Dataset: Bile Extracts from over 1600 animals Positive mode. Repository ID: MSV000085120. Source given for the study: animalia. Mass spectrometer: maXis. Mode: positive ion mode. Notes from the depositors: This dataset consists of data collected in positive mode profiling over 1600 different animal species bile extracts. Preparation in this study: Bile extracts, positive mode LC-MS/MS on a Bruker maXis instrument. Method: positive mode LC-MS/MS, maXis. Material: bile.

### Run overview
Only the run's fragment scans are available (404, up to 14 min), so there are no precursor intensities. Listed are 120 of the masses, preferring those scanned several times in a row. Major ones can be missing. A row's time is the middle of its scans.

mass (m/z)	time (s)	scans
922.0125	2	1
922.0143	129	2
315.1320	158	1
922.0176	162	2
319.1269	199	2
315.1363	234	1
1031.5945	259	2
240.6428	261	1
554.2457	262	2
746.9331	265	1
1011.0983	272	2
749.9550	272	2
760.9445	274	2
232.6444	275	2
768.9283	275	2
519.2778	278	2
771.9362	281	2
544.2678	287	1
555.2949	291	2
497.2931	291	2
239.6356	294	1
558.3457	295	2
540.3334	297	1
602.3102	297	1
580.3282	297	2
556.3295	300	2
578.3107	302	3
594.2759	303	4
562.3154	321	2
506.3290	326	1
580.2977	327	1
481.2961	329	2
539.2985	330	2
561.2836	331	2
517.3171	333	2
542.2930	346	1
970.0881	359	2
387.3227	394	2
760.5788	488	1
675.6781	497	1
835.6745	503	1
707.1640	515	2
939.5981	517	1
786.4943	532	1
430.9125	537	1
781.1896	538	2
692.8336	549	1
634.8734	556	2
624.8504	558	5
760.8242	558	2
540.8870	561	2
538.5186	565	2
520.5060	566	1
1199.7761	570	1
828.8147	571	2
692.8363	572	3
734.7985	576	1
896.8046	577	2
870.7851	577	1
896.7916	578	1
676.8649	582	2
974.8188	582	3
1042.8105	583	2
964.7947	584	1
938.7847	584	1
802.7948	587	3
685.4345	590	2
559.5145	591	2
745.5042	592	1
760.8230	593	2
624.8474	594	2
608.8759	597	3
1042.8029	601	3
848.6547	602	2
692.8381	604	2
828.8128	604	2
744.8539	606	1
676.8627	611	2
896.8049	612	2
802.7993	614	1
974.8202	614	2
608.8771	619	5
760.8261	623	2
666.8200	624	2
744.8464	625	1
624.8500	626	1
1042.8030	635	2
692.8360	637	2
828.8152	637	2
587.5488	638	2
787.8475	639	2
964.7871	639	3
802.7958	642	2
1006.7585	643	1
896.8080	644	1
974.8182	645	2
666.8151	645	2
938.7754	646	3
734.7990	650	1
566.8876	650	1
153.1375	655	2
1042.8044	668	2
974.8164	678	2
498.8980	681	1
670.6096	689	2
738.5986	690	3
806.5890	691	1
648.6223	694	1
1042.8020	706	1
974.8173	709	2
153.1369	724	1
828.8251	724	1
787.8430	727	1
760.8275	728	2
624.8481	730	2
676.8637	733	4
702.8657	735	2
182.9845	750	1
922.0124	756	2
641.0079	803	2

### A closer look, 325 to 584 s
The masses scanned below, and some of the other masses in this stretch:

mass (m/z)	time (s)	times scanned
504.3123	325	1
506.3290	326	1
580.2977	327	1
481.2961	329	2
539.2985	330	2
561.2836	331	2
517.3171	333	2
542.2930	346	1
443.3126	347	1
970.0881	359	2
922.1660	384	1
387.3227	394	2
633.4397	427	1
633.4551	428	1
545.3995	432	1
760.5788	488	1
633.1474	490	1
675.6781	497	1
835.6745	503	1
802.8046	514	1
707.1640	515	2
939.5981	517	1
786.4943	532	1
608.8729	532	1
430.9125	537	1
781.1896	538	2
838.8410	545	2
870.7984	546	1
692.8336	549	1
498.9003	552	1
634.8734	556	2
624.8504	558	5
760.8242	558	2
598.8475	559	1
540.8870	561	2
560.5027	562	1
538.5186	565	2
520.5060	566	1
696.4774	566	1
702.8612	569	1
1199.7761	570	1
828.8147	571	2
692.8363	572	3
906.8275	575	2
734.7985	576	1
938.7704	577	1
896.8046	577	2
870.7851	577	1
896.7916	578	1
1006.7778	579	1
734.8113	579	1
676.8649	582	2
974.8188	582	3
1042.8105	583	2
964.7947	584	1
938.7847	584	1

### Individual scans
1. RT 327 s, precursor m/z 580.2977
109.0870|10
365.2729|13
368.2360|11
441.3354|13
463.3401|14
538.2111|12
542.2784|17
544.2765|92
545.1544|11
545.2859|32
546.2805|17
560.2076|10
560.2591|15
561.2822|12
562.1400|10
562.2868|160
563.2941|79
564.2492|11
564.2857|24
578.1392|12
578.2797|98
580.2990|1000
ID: Losses from the precursor: H2O to 562.2868, 2 H2O to 544.2765.

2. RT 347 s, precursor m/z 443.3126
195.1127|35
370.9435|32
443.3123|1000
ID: Best ion formula, uncertain: C28H43O4+. This scan alone may not settle the call.

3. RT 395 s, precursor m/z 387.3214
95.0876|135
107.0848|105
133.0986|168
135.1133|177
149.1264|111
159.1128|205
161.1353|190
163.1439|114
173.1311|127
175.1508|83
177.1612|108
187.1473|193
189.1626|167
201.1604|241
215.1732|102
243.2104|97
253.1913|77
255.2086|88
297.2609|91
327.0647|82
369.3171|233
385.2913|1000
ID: Ion formula C26H43O2+; adduct and structure open. This scan alone may not settle the call. Much of the strong signal is not assigned to this ion.

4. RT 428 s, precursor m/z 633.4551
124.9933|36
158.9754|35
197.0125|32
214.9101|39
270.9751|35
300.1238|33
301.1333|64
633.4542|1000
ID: Best ion formula, uncertain: C32H66NaO10+. This ion alone may not settle the call.

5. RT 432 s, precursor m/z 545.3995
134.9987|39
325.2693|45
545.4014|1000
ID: Ion C28H58NaO8+, likely [M+Na]+ of C28H58O8; structure open. Likely class: Organooxygen compounds. This ion alone may not settle the call.

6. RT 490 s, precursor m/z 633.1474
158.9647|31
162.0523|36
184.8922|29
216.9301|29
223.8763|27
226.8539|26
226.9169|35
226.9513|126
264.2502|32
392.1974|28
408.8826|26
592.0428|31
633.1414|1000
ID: Likely siloxane background ion. This scan alone may not settle the call.

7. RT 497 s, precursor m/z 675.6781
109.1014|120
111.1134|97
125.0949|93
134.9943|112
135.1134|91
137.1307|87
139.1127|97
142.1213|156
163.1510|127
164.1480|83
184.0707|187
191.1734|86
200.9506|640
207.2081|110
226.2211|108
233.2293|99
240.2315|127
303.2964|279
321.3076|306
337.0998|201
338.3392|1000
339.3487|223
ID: Ion formula C44H87N2O2+; adduct and structure open. This scan alone may not settle the call. Much of the strong signal is not assigned to this ion.

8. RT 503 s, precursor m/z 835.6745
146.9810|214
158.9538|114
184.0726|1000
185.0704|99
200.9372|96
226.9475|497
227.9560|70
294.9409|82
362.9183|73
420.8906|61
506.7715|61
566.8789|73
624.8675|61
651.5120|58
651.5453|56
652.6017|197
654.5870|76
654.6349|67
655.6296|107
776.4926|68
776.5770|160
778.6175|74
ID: Likely the lipid SM 44:5;O2 (C49H91N2O6P, [M+H]+). This scan alone may not settle the call.

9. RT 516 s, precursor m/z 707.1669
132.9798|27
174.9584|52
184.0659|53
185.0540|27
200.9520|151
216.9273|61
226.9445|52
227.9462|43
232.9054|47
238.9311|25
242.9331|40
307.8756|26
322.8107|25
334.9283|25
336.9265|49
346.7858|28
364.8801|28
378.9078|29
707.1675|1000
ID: Likely siloxane background ion. This scan alone may not settle the call.

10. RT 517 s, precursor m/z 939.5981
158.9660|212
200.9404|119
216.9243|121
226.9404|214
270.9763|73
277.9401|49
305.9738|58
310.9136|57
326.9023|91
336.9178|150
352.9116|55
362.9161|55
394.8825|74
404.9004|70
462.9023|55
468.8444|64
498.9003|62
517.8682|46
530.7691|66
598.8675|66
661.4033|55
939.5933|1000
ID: Best ion formula, uncertain: C49H89NaO13P+. This scan alone may not settle the call.

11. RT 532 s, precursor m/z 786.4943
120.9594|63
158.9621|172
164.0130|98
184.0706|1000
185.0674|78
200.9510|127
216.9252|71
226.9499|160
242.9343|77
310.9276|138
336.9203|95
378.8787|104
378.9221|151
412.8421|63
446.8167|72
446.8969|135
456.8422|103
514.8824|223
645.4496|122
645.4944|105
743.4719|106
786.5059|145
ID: Best ion formula, uncertain: C43H74NNaO8P+. This scan alone may not settle the call.

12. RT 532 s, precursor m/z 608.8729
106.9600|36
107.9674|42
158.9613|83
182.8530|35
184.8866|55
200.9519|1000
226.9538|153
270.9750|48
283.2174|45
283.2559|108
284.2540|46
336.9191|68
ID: Likely inorganic or metal-containing ion.

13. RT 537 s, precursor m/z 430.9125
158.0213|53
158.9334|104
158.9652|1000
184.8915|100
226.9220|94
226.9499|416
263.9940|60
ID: Likely salt cluster ion.

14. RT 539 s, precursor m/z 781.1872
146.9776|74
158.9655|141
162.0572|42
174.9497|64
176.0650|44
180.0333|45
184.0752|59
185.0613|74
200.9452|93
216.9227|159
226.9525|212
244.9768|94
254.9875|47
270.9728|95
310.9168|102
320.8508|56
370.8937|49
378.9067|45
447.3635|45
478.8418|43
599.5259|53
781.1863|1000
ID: Likely siloxane background ion. This scan alone may not settle the call.

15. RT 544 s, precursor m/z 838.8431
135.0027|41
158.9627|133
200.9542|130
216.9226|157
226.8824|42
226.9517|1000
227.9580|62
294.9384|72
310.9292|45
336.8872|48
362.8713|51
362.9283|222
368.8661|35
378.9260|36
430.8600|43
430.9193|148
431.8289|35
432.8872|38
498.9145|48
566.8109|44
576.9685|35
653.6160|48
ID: Likely salt cluster ion.

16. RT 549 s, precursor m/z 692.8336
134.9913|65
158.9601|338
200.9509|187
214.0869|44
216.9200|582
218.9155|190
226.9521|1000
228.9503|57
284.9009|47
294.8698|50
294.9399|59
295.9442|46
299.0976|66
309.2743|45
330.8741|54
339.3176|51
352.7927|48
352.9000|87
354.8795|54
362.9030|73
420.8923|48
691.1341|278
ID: Likely inorganic or metal-containing ion.

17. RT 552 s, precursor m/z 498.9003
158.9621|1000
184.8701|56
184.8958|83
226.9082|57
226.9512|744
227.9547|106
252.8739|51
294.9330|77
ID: Likely salt cluster ion.

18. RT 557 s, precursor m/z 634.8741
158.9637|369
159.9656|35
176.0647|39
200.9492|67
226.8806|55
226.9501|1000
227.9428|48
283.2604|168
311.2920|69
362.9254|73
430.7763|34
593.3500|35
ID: Likely salt cluster ion.

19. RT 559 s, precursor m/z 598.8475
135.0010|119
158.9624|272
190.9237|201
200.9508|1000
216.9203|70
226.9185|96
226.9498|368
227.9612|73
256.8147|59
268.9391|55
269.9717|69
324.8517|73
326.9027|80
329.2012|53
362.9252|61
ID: Likely inorganic or metal-containing ion.

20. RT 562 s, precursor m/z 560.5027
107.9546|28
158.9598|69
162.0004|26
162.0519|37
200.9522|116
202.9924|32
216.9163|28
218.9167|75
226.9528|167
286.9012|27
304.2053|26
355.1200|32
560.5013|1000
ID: Likely inorganic or metal-containing ion. This scan alone may not settle the call.

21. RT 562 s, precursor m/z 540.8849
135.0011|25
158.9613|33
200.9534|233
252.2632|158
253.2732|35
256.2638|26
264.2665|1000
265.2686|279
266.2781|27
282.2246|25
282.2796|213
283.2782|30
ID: Likely inorganic or metal-containing ion. This scan alone may not settle the call.

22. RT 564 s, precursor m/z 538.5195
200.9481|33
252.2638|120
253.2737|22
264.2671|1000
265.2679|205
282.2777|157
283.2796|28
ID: Assigned product ions: 282.2777 C18H36NO+, 264.2671 C18H34N+. Cer 18:1;O2/16:0, C34H67NO3, [M+H]+; ceramide by its class-specific fragments.

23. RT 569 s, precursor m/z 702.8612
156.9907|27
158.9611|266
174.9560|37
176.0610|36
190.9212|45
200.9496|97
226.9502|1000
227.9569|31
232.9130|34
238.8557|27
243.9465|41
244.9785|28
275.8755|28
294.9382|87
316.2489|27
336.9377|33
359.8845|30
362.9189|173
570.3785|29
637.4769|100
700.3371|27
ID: Likely salt cluster ion. This scan alone may not settle the call.

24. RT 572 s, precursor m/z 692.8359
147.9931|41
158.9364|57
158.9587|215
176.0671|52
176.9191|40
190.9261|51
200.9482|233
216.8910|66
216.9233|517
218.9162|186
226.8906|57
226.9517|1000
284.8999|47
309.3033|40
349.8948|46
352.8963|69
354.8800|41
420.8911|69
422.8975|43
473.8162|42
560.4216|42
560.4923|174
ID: Likely inorganic or metal-containing ion.

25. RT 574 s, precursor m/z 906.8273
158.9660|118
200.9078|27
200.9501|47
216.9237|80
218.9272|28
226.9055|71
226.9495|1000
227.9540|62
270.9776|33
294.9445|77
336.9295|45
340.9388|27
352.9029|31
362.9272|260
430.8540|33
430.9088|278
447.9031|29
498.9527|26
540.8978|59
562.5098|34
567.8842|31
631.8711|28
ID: Likely salt cluster ion.

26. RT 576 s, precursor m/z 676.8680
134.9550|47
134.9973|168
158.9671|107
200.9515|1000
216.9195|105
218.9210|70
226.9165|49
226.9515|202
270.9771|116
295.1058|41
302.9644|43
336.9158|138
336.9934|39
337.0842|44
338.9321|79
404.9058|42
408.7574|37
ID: Likely inorganic or metal-containing ion.

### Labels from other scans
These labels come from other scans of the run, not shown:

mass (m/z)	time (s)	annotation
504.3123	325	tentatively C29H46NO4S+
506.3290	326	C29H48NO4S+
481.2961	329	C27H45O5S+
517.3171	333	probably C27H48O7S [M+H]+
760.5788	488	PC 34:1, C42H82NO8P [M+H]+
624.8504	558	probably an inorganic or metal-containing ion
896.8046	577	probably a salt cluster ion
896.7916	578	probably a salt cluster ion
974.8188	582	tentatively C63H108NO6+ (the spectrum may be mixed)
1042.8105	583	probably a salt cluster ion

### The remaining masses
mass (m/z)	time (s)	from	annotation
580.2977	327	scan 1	unlabelled
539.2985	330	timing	probably [M+Na]+ of the molecule that gives 517.3171 (C27H48O7S)
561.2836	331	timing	probably [M+2Na-H]+ of the molecule that gives 517.3171 (C27H48O7S)
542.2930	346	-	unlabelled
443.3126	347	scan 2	tentatively C28H43O4+
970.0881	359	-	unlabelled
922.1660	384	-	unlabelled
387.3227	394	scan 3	probably C26H43O2+ (the spectrum may be mixed)
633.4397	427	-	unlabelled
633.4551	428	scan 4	tentatively C32H66NaO10+
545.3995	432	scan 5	probably C28H58O8 [M+Na]+
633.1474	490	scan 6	probably a siloxane background ion
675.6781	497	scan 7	probably C44H87N2O2+ (the spectrum may be mixed)
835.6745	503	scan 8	likely SM 44:5;O2, C49H91N2O6P [M+H]+
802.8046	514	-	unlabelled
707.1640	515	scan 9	probably a siloxane background ion
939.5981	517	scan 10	tentatively C49H89NaO13P+
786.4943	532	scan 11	tentatively C43H74NNaO8P+
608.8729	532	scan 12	probably an inorganic or metal-containing ion
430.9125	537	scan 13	probably a salt cluster ion
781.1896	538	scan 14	probably a siloxane background ion
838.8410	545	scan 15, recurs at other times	probably a salt cluster ion (perhaps background, or a peak's tail)
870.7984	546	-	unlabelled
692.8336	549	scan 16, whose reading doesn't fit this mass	unlabelled
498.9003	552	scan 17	probably a salt cluster ion
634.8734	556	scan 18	probably a salt cluster ion
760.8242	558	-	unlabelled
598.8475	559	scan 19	probably an inorganic or metal-containing ion
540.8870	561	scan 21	probably an inorganic or metal-containing ion
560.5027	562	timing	probably [M+Na]+ of the molecule that gives 538.5186 (Cer 18:1;O2/16:0)
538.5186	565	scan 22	Cer 18:1;O2/16:0, C34H67NO3 [M+H]+
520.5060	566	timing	probably [M+H-H2O]+ of the molecule that gives 538.5186 (Cer 18:1;O2/16:0)
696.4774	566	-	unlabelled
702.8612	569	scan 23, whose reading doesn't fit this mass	unlabelled
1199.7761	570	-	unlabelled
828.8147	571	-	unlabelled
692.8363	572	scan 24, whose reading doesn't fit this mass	unlabelled
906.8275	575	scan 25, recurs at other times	probably a salt cluster ion (perhaps background, or a peak's tail)
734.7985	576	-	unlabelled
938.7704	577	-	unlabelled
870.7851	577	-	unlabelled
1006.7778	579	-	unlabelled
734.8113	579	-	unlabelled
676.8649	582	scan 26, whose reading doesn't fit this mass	unlabelled
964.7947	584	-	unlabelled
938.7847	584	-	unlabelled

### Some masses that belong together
- At 333 s, 3 masses probably come from one molecule, C27H48O7S: 517.3171 [M+H]+, 539.2985 [M+Na]+ and 561.2836 [M+2Na-H]+.
- At 565 s, 3 masses probably come from one molecule, Cer 18:1;O2/16:0 (C34H67NO3): 538.5186 [M+H]+, 560.5027 [M+Na]+ and 520.5060 [M+H-H2O]+.